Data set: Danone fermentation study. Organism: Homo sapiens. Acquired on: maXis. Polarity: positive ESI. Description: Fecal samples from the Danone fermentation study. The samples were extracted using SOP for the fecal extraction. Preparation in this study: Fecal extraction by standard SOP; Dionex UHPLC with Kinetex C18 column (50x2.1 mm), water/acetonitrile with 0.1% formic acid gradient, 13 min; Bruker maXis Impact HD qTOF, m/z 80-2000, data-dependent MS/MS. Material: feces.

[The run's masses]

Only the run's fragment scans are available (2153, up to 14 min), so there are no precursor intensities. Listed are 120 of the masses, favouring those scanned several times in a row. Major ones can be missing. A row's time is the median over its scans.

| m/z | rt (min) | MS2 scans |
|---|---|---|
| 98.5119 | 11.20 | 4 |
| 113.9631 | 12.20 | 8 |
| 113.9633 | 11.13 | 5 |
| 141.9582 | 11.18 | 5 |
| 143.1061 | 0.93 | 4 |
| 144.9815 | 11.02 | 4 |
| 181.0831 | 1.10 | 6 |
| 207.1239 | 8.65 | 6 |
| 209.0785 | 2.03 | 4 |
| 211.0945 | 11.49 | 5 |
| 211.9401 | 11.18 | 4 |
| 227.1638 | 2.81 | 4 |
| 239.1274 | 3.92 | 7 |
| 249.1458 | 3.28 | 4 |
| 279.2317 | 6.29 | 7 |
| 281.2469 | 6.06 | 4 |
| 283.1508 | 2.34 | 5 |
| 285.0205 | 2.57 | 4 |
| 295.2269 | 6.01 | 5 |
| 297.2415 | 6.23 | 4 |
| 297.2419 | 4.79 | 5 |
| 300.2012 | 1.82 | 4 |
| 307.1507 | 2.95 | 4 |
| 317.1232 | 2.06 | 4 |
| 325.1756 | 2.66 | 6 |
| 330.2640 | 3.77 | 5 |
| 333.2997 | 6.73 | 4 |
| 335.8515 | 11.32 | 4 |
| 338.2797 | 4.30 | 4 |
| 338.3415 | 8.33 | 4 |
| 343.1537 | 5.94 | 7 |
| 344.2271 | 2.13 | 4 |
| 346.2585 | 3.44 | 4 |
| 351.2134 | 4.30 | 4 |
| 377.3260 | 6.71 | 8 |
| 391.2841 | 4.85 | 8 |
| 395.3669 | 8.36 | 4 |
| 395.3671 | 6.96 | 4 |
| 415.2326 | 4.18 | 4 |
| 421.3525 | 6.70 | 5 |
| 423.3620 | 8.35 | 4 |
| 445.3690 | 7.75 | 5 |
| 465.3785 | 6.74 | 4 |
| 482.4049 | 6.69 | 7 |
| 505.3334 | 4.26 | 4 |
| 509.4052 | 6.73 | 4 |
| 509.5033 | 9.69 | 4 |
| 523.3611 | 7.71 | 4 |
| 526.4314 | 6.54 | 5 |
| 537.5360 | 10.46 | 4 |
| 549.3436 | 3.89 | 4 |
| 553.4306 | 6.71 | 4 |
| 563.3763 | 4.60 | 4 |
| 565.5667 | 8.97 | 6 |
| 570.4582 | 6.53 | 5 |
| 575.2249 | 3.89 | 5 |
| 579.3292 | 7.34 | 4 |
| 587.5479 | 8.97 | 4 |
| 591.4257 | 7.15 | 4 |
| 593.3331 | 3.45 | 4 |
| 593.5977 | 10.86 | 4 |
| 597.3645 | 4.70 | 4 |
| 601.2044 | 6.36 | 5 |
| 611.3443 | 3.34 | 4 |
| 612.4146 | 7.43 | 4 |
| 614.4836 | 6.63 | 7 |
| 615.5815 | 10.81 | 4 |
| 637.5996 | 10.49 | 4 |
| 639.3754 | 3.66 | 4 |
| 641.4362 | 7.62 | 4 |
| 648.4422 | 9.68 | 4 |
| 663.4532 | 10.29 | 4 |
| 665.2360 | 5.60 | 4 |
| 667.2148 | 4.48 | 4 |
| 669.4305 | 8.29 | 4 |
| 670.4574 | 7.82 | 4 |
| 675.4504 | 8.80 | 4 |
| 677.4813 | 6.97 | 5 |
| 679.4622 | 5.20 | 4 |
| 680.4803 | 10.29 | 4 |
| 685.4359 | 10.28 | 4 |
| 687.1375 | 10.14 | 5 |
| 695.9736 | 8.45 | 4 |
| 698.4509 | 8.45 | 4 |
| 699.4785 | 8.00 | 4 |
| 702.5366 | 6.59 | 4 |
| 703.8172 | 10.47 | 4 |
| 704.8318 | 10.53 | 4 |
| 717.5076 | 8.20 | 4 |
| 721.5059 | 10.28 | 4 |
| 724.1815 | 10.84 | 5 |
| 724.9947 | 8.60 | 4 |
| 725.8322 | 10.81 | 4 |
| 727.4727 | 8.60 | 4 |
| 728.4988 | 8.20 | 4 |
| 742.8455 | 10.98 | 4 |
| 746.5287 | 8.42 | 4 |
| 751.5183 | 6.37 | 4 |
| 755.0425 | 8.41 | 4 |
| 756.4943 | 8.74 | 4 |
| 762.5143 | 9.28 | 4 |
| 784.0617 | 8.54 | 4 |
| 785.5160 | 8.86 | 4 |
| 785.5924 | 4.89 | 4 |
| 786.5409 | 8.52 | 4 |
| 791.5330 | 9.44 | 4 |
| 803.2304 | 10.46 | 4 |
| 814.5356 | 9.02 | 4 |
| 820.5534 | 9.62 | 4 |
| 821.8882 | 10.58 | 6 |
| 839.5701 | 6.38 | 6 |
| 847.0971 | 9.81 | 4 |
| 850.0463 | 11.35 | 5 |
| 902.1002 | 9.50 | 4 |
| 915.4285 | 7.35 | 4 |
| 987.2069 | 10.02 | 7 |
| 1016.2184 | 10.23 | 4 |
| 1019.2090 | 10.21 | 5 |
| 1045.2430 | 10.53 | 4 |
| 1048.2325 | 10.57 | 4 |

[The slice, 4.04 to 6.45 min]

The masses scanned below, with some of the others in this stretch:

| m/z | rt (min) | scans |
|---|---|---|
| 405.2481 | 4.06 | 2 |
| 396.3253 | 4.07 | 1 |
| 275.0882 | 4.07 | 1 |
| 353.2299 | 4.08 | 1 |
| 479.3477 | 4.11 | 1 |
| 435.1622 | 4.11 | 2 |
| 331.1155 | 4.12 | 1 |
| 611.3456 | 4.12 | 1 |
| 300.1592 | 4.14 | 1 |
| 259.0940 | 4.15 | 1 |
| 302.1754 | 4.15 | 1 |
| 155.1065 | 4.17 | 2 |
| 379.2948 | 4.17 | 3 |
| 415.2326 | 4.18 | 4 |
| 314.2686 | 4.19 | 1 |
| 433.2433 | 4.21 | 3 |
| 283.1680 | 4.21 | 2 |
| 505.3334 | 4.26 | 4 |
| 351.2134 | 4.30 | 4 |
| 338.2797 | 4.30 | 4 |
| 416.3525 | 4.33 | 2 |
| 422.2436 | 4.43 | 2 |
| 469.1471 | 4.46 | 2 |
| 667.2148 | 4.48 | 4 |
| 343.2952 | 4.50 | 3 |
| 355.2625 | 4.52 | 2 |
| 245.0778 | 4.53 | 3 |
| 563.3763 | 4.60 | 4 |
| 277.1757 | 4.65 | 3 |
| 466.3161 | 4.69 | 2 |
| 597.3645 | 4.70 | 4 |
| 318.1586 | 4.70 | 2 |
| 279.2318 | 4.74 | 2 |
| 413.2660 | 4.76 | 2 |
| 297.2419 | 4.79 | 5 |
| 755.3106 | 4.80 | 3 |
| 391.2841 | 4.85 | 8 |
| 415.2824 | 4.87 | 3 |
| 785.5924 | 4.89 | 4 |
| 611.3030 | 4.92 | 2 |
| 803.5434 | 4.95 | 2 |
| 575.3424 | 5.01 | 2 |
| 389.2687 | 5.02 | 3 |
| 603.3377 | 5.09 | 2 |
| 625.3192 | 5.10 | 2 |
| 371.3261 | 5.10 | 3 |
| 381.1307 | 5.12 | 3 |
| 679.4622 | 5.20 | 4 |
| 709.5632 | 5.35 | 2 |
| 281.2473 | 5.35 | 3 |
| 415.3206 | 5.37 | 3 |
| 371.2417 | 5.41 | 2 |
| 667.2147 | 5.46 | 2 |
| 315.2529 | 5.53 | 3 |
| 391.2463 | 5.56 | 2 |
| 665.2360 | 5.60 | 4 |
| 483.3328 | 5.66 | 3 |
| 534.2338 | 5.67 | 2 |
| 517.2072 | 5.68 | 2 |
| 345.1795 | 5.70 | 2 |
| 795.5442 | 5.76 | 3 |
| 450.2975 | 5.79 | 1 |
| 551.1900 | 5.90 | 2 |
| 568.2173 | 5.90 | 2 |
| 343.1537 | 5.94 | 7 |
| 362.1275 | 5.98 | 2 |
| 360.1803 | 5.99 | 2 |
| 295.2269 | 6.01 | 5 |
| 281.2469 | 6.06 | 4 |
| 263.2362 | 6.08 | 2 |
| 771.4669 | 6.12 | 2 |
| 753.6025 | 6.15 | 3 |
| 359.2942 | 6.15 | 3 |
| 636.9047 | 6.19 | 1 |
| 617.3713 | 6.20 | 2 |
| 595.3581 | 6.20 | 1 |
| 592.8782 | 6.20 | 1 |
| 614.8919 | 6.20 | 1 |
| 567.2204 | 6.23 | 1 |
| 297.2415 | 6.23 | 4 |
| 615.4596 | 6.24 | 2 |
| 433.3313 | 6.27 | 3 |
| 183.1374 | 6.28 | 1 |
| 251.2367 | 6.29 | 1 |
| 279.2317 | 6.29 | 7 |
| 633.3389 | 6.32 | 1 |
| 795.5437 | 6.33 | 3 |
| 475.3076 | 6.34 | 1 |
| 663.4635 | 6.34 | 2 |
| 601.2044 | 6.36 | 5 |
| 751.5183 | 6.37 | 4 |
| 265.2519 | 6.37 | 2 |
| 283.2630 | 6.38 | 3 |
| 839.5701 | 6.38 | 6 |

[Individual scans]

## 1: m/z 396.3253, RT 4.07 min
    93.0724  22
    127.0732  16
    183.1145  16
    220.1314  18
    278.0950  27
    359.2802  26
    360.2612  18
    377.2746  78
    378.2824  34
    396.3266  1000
Formula: undetermined. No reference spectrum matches.

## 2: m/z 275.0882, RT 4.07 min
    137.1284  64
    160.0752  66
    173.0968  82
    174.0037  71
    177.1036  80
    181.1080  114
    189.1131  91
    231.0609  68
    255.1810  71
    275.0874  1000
Ion formula C13H16NaO5+; adduct and structure open. This ion alone may not settle the call.

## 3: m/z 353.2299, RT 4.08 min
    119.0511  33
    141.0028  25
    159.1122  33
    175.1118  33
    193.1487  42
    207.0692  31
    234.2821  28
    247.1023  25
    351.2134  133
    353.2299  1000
Best ion formula, uncertain: C20H33O5+. This scan alone may not settle the call.

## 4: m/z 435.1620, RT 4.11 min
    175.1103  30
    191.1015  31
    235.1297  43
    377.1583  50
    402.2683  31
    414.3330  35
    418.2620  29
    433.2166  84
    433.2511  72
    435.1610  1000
Best ion formula, uncertain: C20H28NaO9+. This scan alone may not settle the call.

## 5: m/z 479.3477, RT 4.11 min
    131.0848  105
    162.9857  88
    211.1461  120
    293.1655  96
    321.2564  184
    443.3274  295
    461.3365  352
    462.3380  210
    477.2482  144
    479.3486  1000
Best ion formula, uncertain: C27H47N2O5+.

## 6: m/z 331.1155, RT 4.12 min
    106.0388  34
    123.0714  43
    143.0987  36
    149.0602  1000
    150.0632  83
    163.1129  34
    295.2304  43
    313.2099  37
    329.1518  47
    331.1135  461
Best ion formula, uncertain: C16H20NaO6+. This scan alone may not settle the call. Confidence 0.83.
Fragment ions:
- 331.1135 C16H20NaO6+ (precursor)
- 149.0602 C9H9O2+ loss of C7H11NaO4

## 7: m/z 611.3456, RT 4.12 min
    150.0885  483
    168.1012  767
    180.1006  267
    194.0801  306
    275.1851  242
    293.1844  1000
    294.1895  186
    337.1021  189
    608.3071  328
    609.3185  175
Best ion formula, uncertain: C33H47N4O7+. This scan alone may not settle the call. Confidence 0.63.
Fragment ions:
- 337.1021 C15H17N2O7+
- 293.1844 C16H25N2O3+
- 194.0801 C10H12NO3+
- 180.1006 C8H12N4O+•
- 168.1012 C9H14NO2+

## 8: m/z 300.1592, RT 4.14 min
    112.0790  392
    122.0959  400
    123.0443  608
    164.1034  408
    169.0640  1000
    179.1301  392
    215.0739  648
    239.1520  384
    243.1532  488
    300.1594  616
Ion formula C18H22NO3+; adduct and structure open. Much of the strong signal is not assigned to this ion.

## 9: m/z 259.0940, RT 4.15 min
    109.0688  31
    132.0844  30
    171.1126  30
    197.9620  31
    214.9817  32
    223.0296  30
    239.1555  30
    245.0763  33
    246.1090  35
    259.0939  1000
Best ion formula, uncertain: C13H16NaO4+. This scan alone may not settle the call.

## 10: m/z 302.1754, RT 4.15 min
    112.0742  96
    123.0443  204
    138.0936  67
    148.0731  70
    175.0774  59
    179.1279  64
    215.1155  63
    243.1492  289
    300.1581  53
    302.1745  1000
Best ion formula, uncertain: C18H24NO3+. This scan alone may not settle the call.

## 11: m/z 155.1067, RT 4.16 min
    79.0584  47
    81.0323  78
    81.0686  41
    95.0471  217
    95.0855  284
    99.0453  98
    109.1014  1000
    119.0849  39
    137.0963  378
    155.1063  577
Likely formula C9H14O2 ([M+H]+, ion C9H15O2+). This scan alone may not settle the call. Confidence 0.91.
Fragment ions:
- 155.1063 C9H15O2+ (precursor)
- 137.0963 C9H13O+ loss of H2O
- 109.1014 C8H13+ loss of CH2O2
- 95.0855 C7H11+ loss of C2H4O2
Structure candidates for C9H14O2 [M+H]+, most likely first:
- 0.34 4-methyl-2-propan-2-yl-2,3-dihydropyran-6-one, CC1=CC(=O)OC(C(C)C)C1
- 0.14 2-nonen-4-olide, CCCCCC1C=CC(=O)O1
- 0.03 2-butan-2-yl-2,3-dihydropyran-6-one, CCC(C)C1CC=CC(=O)O1
- 0.03 2-butyl-3-methyl-2H-furan-5-one, CCCCC1OC(=O)C=C1C
- 0.03 2-(3-methylcyclohexen-1-yl)acetic acid, CC1C=C(CC(=O)O)CCC1
- 0.43 other

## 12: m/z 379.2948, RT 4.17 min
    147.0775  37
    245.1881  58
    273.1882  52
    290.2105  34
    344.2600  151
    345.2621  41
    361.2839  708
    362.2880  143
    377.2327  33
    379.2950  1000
Best ion formula, uncertain: C22H39N2O3+. This scan alone may not settle the call. Confidence 0.88.
Fragment ions:
- 379.2950 C22H39N2O3+ (precursor)
- 361.2839 C22H37N2O2+ loss of H2O
- 290.2105 C18H28NO2+ loss of C4H11NO

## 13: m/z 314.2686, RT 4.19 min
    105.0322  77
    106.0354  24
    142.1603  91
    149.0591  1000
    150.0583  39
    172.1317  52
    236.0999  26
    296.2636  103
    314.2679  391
Ion formula C18H36NO3+; adduct and structure open. This scan alone may not settle the call.

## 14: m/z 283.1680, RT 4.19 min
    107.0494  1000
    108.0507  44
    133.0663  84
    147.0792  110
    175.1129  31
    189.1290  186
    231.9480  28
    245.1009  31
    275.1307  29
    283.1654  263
Likely formula C19H22O2 ([M+H]+, ion C19H23O2+). This scan alone may not settle the call. Confidence 0.73.
Fragment ions:
- 283.1654 C19H23O2+ (precursor)
- 107.0494 C7H7O+ loss of C12H16O

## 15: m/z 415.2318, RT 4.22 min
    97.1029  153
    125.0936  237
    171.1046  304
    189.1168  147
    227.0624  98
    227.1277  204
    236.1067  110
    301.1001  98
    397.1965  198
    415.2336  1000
Ion formula C21H35O8+; adduct and structure open. This scan alone may not settle the call.

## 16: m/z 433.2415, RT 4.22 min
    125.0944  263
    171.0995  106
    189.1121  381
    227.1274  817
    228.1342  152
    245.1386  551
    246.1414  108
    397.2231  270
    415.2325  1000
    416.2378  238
Best ion formula, uncertain: C21H37O9+.
Fragment ions:
- 415.2325 C21H35O8+ loss of H2O
- 397.2231 C21H33O7+ loss of 2 H2O
- 245.1386 C12H21O5+ loss of C9H16O4
- 227.1274 C12H19O4+
- 189.1121 C9H17O4+

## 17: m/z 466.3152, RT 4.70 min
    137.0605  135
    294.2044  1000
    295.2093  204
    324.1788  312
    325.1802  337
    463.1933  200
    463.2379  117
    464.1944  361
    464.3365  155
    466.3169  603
Best ion formula, uncertain: C26H44NO6+.

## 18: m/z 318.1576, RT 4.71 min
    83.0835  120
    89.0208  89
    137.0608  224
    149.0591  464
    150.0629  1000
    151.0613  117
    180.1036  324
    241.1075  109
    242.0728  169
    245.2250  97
By mass alone: 151.0613 C6H7N4O+. Formula: undetermined. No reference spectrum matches.

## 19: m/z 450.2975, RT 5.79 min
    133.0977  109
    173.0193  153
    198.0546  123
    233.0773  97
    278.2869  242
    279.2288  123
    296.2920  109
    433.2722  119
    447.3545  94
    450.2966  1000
Best ion formula, uncertain: C22H45NO6P+. This scan alone may not settle the call.

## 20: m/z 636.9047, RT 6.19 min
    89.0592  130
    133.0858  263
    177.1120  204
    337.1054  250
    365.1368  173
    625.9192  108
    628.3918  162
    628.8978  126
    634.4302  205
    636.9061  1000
By mass alone: 133.0858 C6H13O3+, 89.0592 C4H9O2+. Commonly read as 133.0858 (polyethylene glycol unit), 89.0592 (polyethylene glycol unit), though other structures fit. Formula: undetermined. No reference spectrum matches.

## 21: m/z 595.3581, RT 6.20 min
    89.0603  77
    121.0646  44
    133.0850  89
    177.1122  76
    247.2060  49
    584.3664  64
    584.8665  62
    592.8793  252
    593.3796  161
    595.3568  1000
By mass alone: 121.0646 C8H9O+. Formula: undetermined. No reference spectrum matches.

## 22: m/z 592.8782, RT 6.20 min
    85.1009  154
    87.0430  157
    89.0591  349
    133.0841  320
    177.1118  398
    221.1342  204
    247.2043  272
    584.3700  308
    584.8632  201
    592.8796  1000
By mass alone: 89.0591 C4H9O2+, 85.1009 C6H13+. Commonly read as 89.0591 (polyethylene glycol unit), though other structures fit. Formula: undetermined. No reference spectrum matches.

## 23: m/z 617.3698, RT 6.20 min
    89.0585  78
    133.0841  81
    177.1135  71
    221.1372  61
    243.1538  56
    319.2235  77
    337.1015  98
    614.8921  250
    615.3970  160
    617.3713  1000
Formula: undetermined. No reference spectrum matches.

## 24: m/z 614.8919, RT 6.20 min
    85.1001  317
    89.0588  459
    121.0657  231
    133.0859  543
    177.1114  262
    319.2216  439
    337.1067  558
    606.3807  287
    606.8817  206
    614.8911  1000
By mass alone: 133.0859 C6H13O3+, 89.0588 C4H9O2+. Commonly read as 133.0859 (polyethylene glycol unit), 89.0588 (polyethylene glycol unit), though other structures fit. Formula: undetermined. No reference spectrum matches.

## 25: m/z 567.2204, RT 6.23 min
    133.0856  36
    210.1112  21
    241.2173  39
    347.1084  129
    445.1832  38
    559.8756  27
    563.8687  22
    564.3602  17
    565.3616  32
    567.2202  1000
Ion formula C29H36NaO10+; adduct and structure open. This scan alone may not settle the call. Confidence 0.95.
Fragment ions:
- 567.2202 C29H36NaO10+ (precursor)
- 347.1084 C16H20NaO7+
- 133.0856 C6H13O3+

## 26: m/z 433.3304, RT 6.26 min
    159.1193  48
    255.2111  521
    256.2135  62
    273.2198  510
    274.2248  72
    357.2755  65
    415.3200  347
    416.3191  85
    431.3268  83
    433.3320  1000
Ion formula C27H45O4+; adduct and structure open. This scan alone may not settle the call. Confidence 0.97.
Fragment ions:
- 415.3200 C27H43O3+ loss of H2O
- 273.2198 C19H29O+ loss of C8H16O3
- 255.2111 C19H27+ loss of C8H18O4
Structure candidates for C27H44O4 [M+H]+, most likely first:
- 0.13 CC1COC(C2(O)OC3CC4C5CCC6CC(O)CCC6(C)C5CCC4(C)C3C2C)C1
- 0.10 CC1COC2(OC3CC4C5CCC6CC(O)CCC6(C)C5CCC4(C)C3C2C)C1CO
- 0.04 Barbourgenin, CC1C2C(CC3C4CCC5CC(O)CCC5(C)C4CCC32C)OC12CCC(CO)CO2
- 0.04 CC1COC2(OC3CC4C5CCC6CC(O)CCC6(C)C5CCC4(C)C3C2C)C(O)C1
- 0.69 other

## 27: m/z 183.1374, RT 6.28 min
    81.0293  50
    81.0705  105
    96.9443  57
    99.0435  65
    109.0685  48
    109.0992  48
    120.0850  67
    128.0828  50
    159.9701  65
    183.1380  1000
Likely formula C11H18O2 ([M+H]+, ion C11H19O2+).

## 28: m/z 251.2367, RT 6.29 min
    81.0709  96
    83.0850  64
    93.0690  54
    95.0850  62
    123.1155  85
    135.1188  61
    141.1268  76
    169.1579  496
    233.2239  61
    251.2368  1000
Ion formula C17H31O+; adduct and structure open. This scan alone may not settle the call. Confidence 0.97.
Fragment ions:
- 251.2368 C17H31O+ (precursor)
- 169.1579 C11H21O+ loss of C6H10
- 141.1268 C9H17O+ loss of C8H14
- 95.0850 C7H11+ loss of C10H20O
- 93.0690 C7H9+ loss of C10H22O
- 83.0850 C6H11+ loss of C11H20O

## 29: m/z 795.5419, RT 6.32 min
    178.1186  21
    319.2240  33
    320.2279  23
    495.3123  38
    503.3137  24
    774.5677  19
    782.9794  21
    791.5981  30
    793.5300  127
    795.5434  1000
Best ion formula, uncertain: C39H80NaO14+. This ion alone may not settle the call.

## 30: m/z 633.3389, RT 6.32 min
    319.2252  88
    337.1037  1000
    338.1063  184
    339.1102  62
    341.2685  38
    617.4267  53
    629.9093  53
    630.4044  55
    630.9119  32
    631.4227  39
Best ion formula, uncertain: C36H50NaO8+. Confidence 0.67.
Fragment ions:
- 337.1037 C18H18NaO5+

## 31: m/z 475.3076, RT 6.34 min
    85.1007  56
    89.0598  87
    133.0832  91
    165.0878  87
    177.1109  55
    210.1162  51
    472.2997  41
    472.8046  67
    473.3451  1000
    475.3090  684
By mass alone: 89.0598 C4H9O2+, 85.1007 C6H13+. Formula: undetermined. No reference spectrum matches.

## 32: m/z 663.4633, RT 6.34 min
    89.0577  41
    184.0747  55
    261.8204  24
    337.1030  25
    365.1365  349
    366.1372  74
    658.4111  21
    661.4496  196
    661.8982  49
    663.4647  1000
Best ion formula, uncertain: C33H68NaO11+. This ion alone may not settle the call.

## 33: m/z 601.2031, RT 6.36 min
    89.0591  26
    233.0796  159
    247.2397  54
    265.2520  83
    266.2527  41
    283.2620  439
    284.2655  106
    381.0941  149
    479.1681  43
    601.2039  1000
Best ion formula, uncertain: C32H34NaO10+. This scan alone may not settle the call.

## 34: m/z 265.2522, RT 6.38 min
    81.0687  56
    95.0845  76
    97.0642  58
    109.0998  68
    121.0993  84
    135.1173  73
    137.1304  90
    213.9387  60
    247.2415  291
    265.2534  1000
Ion formula C18H33O+; adduct and structure open.

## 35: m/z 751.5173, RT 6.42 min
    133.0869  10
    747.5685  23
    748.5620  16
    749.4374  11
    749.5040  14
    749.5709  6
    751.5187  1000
Best ion formula, uncertain: C37H76NaO13+. This ion alone may not settle the call.

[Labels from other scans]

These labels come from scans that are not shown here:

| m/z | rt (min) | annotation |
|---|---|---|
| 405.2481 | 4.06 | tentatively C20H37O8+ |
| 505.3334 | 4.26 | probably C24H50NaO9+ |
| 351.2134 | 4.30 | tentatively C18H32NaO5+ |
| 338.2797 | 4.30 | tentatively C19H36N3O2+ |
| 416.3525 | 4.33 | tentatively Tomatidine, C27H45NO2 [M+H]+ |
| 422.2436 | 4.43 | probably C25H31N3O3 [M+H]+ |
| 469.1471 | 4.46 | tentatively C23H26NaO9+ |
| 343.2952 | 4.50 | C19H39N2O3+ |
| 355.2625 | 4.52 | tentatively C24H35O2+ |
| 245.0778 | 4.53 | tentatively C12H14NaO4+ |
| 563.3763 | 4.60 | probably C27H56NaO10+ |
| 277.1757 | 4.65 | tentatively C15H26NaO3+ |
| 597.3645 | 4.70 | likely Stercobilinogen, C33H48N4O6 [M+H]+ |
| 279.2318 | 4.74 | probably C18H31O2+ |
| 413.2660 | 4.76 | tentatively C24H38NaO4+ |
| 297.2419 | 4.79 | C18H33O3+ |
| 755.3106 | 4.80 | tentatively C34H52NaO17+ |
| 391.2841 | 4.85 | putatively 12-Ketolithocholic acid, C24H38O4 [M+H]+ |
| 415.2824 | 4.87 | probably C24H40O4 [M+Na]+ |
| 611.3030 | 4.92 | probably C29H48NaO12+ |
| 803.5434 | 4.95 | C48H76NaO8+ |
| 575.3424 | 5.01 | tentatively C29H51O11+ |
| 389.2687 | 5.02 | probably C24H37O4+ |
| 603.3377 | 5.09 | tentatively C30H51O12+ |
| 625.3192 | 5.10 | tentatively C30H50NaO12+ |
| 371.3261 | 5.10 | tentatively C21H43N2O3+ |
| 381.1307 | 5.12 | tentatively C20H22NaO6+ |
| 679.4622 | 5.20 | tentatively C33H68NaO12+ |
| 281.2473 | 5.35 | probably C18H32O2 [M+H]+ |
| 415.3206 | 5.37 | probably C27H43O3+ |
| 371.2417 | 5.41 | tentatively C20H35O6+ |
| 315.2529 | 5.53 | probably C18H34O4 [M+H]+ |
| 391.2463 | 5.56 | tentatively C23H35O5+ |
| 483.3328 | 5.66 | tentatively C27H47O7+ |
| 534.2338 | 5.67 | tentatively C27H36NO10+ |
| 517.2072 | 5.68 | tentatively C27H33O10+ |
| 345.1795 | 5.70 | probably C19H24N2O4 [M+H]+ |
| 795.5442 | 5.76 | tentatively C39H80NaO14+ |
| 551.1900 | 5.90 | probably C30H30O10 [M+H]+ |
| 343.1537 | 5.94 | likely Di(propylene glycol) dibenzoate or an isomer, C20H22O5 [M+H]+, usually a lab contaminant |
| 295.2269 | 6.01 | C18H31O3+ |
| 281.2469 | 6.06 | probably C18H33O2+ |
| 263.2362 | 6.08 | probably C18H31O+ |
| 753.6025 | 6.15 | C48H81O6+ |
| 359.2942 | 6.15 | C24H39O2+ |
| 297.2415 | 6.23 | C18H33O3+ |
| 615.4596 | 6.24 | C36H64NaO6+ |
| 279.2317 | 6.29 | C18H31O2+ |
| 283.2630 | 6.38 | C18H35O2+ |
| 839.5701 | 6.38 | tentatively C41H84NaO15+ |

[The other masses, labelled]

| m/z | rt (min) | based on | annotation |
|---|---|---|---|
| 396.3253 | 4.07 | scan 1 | unknown |
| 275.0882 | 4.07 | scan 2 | probably C13H16NaO5+ |
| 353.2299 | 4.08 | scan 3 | tentatively C20H33O5+ |
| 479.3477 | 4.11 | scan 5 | tentatively C27H47N2O5+ |
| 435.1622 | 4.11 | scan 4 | tentatively C20H28NaO9+ |
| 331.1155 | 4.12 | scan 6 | tentatively C16H20NaO6+ |
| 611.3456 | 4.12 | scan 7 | tentatively C33H47N4O7+ |
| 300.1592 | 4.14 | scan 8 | probably C18H22NO3+ (the spectrum may be mixed) |
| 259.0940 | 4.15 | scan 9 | tentatively C13H16NaO4+ |
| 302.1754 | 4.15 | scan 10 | tentatively C18H24NO3+ |
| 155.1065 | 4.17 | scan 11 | probably C9H14O2 [M+H]+ |
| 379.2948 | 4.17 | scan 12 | tentatively C22H39N2O3+ |
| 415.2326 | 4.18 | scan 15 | probably C21H35O8+ |
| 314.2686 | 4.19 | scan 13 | probably C18H36NO3+ |
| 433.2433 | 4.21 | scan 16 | tentatively C21H37O9+ |
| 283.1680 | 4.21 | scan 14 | probably C19H22O2 [M+H]+ |
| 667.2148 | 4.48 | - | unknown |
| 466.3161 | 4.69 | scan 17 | tentatively C26H44NO6+ |
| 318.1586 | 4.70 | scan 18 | unknown |
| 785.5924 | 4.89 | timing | probably [2M+H]+ of the molecule that gives 415.2824 (C24H40O4) |
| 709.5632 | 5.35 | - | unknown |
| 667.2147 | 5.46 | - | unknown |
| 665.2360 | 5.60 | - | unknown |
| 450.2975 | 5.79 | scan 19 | tentatively C22H45NO6P+ |
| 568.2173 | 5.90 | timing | probably [M+NH4]+ of the molecule that gives 551.1900 (C30H30O10) |
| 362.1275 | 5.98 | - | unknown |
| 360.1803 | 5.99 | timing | probably [M+NH4]+ of the molecule that gives 343.1537 (likely Di(propylene glycol) dibenzoate or an isomer), usually a lab contaminant |
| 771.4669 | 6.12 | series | likely a PEG-type polymer or detergent, in a series with steps of C2H4O |
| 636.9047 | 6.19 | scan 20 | unknown |
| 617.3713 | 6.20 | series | likely a PEG-type polymer or detergent, in a series with steps of C2H4O |
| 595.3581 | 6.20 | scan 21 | unknown |
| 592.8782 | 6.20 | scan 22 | unknown |
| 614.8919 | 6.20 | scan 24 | unknown |
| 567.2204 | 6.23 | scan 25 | probably C29H36NaO10+ |
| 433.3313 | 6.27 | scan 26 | probably C27H45O4+ |
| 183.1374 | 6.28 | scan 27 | probably C11H18O2 [M+H]+ |
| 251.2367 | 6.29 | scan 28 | probably C17H31O+ |
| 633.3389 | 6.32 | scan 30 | tentatively C36H50NaO8+ |
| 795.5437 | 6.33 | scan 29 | tentatively C39H80NaO14+ |
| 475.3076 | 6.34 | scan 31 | unknown |
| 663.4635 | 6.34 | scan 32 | tentatively C33H68NaO11+ |
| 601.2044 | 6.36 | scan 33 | tentatively C32H34NaO10+ |
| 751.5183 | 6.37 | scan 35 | tentatively C37H76NaO13+ |
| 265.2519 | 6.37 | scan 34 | probably C18H33O+ |

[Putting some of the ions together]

- At 4.87 min, 2 masses probably come from one molecule, C24H40O4: 415.2824 [M+Na]+ and 785.5924 [2M+H]+.
- At 5.90 min, 2 masses probably come from one molecule, C30H30O10: 551.1900 [M+H]+ and 568.2173 [M+NH4]+.
- At 5.94 min, 2 masses probably come from one molecule, likely Di(propylene glycol) dibenzoate or an isomer (C20H22O5), usually a lab contaminant: 343.1537 [M+H]+ and 360.1803 [M+NH4]+.